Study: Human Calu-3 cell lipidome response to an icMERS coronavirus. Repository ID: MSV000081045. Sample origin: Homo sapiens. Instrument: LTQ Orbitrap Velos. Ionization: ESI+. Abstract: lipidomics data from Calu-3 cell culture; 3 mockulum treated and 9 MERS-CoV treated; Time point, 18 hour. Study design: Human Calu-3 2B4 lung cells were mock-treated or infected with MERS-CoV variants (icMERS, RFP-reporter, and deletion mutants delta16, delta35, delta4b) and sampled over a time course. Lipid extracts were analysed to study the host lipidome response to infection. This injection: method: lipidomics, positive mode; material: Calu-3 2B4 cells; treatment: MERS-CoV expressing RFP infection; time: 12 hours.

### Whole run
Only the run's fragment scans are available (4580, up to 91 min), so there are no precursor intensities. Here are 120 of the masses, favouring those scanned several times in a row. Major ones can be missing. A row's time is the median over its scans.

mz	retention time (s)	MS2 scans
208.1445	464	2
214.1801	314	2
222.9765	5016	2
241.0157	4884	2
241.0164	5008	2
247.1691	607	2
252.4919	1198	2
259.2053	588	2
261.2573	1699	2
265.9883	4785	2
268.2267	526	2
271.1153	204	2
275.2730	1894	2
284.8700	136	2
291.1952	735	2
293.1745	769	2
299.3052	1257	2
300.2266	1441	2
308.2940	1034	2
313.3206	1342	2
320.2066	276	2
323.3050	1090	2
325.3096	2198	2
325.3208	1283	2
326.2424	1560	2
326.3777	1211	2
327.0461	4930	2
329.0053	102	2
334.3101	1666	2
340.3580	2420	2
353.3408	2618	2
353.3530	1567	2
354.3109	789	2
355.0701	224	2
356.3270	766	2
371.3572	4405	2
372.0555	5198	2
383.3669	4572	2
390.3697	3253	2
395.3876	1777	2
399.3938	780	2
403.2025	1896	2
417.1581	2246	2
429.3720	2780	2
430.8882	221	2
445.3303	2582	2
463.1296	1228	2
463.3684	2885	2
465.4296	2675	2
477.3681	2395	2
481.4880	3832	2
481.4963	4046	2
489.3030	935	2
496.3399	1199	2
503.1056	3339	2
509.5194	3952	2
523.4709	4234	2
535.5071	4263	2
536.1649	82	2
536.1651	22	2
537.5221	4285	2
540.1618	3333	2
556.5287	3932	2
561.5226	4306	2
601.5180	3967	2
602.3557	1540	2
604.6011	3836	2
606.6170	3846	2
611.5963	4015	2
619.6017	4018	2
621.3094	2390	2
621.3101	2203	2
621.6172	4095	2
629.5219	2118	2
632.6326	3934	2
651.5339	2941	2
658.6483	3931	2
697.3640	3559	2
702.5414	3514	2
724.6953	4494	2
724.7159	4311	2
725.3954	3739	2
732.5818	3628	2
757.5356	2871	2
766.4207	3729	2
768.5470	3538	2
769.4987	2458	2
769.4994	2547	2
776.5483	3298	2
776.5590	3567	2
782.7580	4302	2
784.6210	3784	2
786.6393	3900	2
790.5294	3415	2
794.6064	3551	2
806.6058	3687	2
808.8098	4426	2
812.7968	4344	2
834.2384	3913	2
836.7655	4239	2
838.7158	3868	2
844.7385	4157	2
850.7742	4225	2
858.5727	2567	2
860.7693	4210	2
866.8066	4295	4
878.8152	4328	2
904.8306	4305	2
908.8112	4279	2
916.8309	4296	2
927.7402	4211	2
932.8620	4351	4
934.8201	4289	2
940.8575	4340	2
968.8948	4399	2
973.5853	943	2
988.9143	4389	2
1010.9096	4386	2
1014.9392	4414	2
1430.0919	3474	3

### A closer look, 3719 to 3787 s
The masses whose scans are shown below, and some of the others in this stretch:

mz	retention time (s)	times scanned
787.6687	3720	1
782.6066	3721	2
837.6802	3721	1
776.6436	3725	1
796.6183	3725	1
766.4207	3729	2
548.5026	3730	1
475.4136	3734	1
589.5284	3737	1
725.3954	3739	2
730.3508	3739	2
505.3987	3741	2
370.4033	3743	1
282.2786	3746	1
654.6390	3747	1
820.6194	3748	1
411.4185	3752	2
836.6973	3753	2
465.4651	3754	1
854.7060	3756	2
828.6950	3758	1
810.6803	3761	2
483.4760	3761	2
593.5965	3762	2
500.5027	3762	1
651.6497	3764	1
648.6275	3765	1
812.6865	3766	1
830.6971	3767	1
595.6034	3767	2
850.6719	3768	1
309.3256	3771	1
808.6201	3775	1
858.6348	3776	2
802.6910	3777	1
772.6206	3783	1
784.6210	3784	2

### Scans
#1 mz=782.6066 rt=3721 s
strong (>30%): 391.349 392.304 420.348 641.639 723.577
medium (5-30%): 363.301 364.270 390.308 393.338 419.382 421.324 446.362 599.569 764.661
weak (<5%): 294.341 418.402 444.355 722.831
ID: Tentative composition C45H85NO7P+. Confidence 0.88. Likely class: Glycerophospholipids. A better scan would help confirm this.
Assigned peaks: m/z 446.362 C28H48NO3+; m/z 420.348 C26H46NO3+; m/z 393.338 C25H45O3+; m/z 363.301 C20H44O3P+

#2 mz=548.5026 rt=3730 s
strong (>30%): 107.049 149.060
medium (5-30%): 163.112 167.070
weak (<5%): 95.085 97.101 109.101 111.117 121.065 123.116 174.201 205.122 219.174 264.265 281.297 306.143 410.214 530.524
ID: [M+NH4]+ of C35H62O3; probably Irganox 1076, CCCCCCCCCCCCCCCCCCOC(=O)CCc1cc(C(C)(C)C)c(O)c(C(C)(C)C)c1 or a near isomer. Confidence 0.81. Likely class: Fatty Acyls.
Assigned peaks: m/z 167.070 C9H11O3+; m/z 163.112 C11H15O+; m/z 149.060 C9H9O2+; m/z 107.049 C7H7O+

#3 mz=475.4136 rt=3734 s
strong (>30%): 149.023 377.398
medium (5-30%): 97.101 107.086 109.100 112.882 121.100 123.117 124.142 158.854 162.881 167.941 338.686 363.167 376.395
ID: Tentative composition C31H55O3+.

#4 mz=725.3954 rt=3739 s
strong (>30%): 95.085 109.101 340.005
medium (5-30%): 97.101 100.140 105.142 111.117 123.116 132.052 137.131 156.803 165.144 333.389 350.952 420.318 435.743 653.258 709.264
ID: Small ions: 123.116 C9H15+, 111.117 C8H15+, 109.101 C8H13+, 97.101 C7H13+, 95.085 C7H11+.

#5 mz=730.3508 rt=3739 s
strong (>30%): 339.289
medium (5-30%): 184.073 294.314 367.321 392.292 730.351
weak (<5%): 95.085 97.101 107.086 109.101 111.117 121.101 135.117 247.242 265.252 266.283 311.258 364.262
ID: Formula candidates: C31H56NO18+, score 0.09.

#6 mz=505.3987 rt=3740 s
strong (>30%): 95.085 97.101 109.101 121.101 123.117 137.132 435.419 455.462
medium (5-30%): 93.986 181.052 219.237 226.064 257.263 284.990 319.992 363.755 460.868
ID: Tentative composition C30H53N2O4+. A better scan would help confirm this. Confidence 0.80.
Assigned peaks: m/z 181.052 C12H7NO+•; m/z 137.132 C10H17+; m/z 123.117 C9H15+; m/z 121.101 C9H13+; m/z 109.101 C8H13+; m/z 97.101 C7H13+; m/z 95.085 C7H11+

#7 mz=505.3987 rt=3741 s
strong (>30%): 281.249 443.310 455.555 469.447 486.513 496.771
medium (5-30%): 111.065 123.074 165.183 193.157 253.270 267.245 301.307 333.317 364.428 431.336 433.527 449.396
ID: Tentative composition C30H53N2O4+. A better scan would help confirm this.

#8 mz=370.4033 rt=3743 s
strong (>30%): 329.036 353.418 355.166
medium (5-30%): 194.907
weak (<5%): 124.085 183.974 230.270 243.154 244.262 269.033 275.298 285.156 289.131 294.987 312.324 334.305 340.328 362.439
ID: Tentative composition C24H52NO+. A better scan would help confirm this. Much of the strong signal is not assigned to this ion.

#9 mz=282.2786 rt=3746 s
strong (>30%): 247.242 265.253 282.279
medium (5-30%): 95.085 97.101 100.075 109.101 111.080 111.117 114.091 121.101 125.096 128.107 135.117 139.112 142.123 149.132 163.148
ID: C18H35NO, seen as [M+H]+: FA 18:1 amide. The chain is known only by its carbons and double bonds.
Assigned peaks: m/z 282.279 C18H36NO+ precursor; m/z 265.253 C18H33O+; m/z 247.242 C18H31+; m/z 149.132 C11H17+; m/z 142.123 C8H16NO+; m/z 139.112 C9H15O+; m/z 135.117 C10H15+; m/z 128.107 C7H14NO+; m/z 125.096 C8H13O+; m/z 121.101 C9H13+; m/z 114.091 C6H12NO+; m/z 111.117 C8H15+; m/z 111.080 C7H11O+; m/z 109.101 C8H13+; m/z 100.075 C5H10NO+; m/z 97.101 C7H13+; m/z 95.085 C7H11+

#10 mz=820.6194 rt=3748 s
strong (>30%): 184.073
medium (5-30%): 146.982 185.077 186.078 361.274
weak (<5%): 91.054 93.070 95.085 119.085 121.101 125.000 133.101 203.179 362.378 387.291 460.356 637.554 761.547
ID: C48H87NO7P+; most likely C48H86NO7P as [M+H]+. No structure assigned. A better scan would help confirm this. Confidence 0.80.
Assigned peaks: m/z 460.356 C25H51NO4P+; m/z 362.378 C25H48N+; m/z 361.274 C23H37O3+; m/z 184.073 C5H15NO4P+

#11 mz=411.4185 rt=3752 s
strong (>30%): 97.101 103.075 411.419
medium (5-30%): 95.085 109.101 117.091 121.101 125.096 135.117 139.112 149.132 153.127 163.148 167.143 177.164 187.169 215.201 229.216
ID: C27H55O2+; most likely C27H54O2 as [M+H]+. No structure assigned. Confidence 0.91.
Assigned peaks: m/z 411.419 C27H55O2+ precursor; m/z 229.216 C14H29O2+; m/z 215.201 C13H27O2+; m/z 187.169 C11H23O2+; m/z 177.164 C13H21+; m/z 167.143 C11H19O+; m/z 163.148 C12H19+; m/z 153.127 C10H17O+; m/z 149.132 C11H17+; m/z 139.112 C9H15O+; m/z 135.117 C10H15+; m/z 125.096 C8H13O+; m/z 121.101 C9H13+; m/z 117.091 C6H13O2+; m/z 109.101 C8H13+; m/z 103.075 C5H11O2+; m/z 97.101 C7H13+; m/z 95.085 C7H11+
Possible structures for C27H54O2 [M+H]+ (probability): Methyl hexacosanoate, CCCCCCCCCCCCCCCCCCCCCCCCCC(=O)OC (0.33); 3-methylbutyl docosanoate, CCCCCCCCCCCCCCCCCCCCCC(=O)OCCC(C)C (0.03); something else (0.64)

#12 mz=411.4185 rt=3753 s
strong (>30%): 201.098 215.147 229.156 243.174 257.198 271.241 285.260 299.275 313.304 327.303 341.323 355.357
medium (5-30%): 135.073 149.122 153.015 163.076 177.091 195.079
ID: Tentative composition C27H55O2+. A better scan would help confirm this. Much of the strong signal is not assigned to this ion.

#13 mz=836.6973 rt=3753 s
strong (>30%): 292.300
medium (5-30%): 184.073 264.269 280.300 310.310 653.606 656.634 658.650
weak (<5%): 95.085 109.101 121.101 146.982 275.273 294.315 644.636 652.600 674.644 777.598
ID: Tentatively the lipid HexCer 44:3;O2 (C50H93NO8, [M+H]+). Confidence 0.65.
Assigned peaks: m/z 658.650 C44H84NO2+; m/z 656.634 C44H82NO2+; m/z 653.606 C41H81O5+; m/z 310.310 C20H40NO+; m/z 292.300 C20H38N+; m/z 280.300 C19H38N+; m/z 264.269 C18H34N+

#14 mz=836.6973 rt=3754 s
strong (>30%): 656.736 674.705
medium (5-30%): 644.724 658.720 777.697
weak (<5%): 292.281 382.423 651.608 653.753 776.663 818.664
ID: The ion is C50H94NO8+. A better scan would help confirm this. Much of the strong signal is not assigned to this ion.

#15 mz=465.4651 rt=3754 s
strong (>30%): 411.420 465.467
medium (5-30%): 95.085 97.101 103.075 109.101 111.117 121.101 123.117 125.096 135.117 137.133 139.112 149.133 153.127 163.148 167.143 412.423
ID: Tentative composition C31H61O2+. Another ion of the same compound would help confirm this. Confidence 0.52.
Assigned peaks: m/z 465.467 C31H61O2+ precursor; m/z 411.420 C27H55O2+; m/z 167.143 C11H19O+; m/z 163.148 C12H19+; m/z 153.127 C10H17O+; m/z 149.133 C11H17+; m/z 139.112 C9H15O+; m/z 137.133 C10H17+; m/z 135.117 C10H15+; m/z 125.096 C8H13O+; m/z 123.117 C9H15+; m/z 121.101 C9H13+; m/z 111.117 C8H15+; m/z 109.101 C8H13+; m/z 103.075 C5H11O2+; m/z 97.101 C7H13+; m/z 95.085 C7H11+

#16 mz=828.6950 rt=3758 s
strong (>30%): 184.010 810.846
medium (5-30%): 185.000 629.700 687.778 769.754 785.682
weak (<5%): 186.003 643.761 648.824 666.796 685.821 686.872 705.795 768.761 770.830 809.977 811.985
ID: Tentative composition C48H94NO9+. A better scan would help confirm this.

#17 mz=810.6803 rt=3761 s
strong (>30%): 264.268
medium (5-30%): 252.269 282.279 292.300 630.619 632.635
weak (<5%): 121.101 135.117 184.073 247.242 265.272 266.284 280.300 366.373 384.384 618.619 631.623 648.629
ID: Fragments are those of a hexosylceramide. Mass fits HexCer 18:1;O2/24:1, C48H91NO8, as [M+H]+. Double-bond positions are not determined.
Assigned peaks: m/z 632.635 C42H82NO2+; m/z 630.619 C42H80NO2+; m/z 292.300 C20H38N+; m/z 282.279 C18H36NO+; m/z 264.268 C18H34N+; m/z 252.269 C17H34N+

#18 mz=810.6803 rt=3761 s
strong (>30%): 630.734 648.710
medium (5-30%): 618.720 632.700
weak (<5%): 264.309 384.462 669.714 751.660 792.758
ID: The ion is C48H92NO8+. A better scan would help confirm this. Much of the strong signal is not assigned to this ion.

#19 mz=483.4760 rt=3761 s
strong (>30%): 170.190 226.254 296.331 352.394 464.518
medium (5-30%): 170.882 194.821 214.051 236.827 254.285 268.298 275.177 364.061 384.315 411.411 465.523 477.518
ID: Tentative composition C31H63O3+. A better scan would help confirm this.

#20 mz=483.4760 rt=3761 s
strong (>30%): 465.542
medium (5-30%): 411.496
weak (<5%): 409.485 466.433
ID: Tentative composition C31H63O3+. A better scan would help confirm this. Much of the strong signal is not assigned to this ion.

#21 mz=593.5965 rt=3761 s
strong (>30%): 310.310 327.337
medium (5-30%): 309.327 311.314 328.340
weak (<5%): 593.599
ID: [M+H]+ of C38H76N2O2; probably CCCCCCCCCCCCCCCCCC(=O)NCCNC(=O)CCCCCCCCCCCCCCCCC or a near isomer. Confidence 0.75. Likely class: Fatty Acyls.
Assigned peaks: m/z 593.599 C38H77N2O2+ precursor; m/z 327.337 C20H43N2O+; m/z 310.310 C20H40NO+; m/z 309.327 C20H41N2+

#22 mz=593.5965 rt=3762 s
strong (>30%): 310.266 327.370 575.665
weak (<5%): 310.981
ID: Tentative composition C38H77N2O2+. A better scan would help confirm this.

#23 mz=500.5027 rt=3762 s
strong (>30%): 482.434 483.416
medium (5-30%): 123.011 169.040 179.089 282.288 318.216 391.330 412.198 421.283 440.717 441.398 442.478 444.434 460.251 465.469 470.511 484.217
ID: Tentative composition C31H66NO3+. A better scan would help confirm this. Much of the strong signal is not assigned to this ion.

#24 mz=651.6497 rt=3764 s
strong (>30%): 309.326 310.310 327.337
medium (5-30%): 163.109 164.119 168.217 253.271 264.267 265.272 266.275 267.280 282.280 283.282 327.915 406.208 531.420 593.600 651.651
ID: Reads as inorganic or metal-containing ion. A better scan would help confirm this. Confidence 0.78.

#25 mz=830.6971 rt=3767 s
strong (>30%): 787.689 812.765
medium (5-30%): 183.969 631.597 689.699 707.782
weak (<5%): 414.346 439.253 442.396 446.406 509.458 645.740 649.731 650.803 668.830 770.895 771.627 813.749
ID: Tentative composition C48H97NO7P+. A better scan would help confirm this.

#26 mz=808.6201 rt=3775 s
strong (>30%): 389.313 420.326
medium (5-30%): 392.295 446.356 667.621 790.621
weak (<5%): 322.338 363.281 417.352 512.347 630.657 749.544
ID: Tentative composition C47H87NO7P+. Confidence 0.79.
Assigned peaks: m/z 420.326 C29H42NO+; m/z 392.295 C27H38NO+

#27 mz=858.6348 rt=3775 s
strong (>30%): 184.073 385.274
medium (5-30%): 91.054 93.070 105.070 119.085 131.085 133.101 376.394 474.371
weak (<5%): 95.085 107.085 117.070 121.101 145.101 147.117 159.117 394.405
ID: The ion is C51H89NO7P+. Confidence 0.98. Likely class: Glycerophospholipids.
Assigned peaks: m/z 474.371 C26H53NO4P+; m/z 385.274 C25H37O3+; m/z 376.394 C26H50N+; m/z 184.073 C5H15NO4P+; m/z 133.101 C10H13+; m/z 131.085 C10H11+; m/z 119.085 C9H11+; m/z 117.070 C9H9+; m/z 107.085 C8H11+; m/z 105.070 C8H9+; m/z 93.070 C7H9+; m/z 91.054 C7H7+

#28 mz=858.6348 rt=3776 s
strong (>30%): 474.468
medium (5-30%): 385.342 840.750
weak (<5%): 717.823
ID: Tentatively the lipid PE 46:6 (C51H90NO8P, [M+H-H2O]+). Confidence 0.53.
Assigned peaks: m/z 474.468 C32H60NO+

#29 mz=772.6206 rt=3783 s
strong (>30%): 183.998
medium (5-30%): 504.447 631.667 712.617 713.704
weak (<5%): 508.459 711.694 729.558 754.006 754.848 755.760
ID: Tentative composition C44H87NO7P+. A better scan would help confirm this. Much of the strong signal is not assigned to this ion.

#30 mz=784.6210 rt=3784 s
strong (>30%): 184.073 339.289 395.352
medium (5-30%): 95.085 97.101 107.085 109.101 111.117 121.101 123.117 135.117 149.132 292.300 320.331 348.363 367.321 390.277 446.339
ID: Lipid PE O-40:3 (C45H86NO7P, [M+H]+); chains and positions are not fixed. Confidence 0.98.
Assigned peaks: m/z 446.339 C24H49NO4P+; m/z 395.352 C25H47O3+; m/z 390.277 C20H41NO4P+; m/z 367.321 C23H43O3+; m/z 348.363 C24H46N+; m/z 339.289 C21H39O3+; m/z 320.331 C22H42N+; m/z 292.300 C20H38N+; m/z 184.073 C5H15NO4P+; m/z 149.132 C11H17+; m/z 135.117 C10H15+; m/z 123.117 C9H15+; m/z 121.101 C9H13+; m/z 111.117 C8H15+; m/z 109.101 C8H13+; m/z 107.085 C8H11+; m/z 97.101 C7H13+; m/z 95.085 C7H11+

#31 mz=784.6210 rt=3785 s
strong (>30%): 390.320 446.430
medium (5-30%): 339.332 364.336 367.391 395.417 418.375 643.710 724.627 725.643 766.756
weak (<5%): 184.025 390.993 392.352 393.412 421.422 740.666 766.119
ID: Tentative composition C45H87NO7P+. A better scan would help confirm this.

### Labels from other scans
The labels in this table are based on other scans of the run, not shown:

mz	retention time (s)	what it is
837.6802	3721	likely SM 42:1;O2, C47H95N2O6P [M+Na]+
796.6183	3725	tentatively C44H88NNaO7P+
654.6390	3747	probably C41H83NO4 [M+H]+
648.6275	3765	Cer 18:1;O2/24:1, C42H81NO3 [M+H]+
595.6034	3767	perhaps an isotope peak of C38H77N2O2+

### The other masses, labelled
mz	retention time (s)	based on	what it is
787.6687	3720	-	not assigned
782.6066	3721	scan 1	tentatively C45H85NO7P+
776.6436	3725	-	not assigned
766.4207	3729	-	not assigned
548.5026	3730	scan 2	likely Irganox 1076 or an isomer, C35H62O3 [M+NH4]+, usually a lab contaminant
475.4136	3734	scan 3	tentatively C31H55O3+
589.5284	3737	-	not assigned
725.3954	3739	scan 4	not assigned
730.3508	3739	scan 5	not assigned
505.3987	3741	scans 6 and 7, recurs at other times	tentatively C30H53N2O4+ (perhaps background, or a peak's tail)
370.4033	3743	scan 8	tentatively C24H52NO+ (the spectrum may be mixed)
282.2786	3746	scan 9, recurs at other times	putatively FA 18:1 amide, C18H35NO [M+H]+, usually a lab contaminant (perhaps background, or a peak's tail)
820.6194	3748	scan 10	probably C48H86NO7P [M+H]+
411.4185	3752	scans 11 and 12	probably C27H54O2 [M+H]+
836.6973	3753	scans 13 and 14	tentatively HexCer 44:3;O2, C50H93NO8 [M+H]+
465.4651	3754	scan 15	tentatively C31H61O2+
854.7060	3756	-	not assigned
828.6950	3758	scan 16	tentatively C48H94NO9+
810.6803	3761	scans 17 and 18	HexCer 18:1;O2/24:1, C48H91NO8 [M+H]+
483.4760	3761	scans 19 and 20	tentatively C31H63O3+
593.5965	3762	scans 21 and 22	likely CCCCCCCCCCCCCCCCCC(=O)NCCNC(=O)CCCCCCCCCCCCCCCCC or an isomer, C38H76N2O2 [M+H]+, usually a lab contaminant
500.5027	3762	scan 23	tentatively C31H66NO3+ (the spectrum may be mixed)
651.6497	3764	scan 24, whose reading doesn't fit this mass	not assigned
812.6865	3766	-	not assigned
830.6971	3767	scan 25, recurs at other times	tentatively C48H97NO7P+ (perhaps background, or a peak's tail)
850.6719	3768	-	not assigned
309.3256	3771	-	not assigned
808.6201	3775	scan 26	tentatively C47H87NO7P+
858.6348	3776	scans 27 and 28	tentatively PE 46:6, C51H90NO8P [M+H-H2O]+
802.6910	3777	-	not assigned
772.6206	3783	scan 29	tentatively C44H87NO7P+ (the spectrum may be mixed)
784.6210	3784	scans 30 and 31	PE O-40:3, C45H86NO7P [M+H]+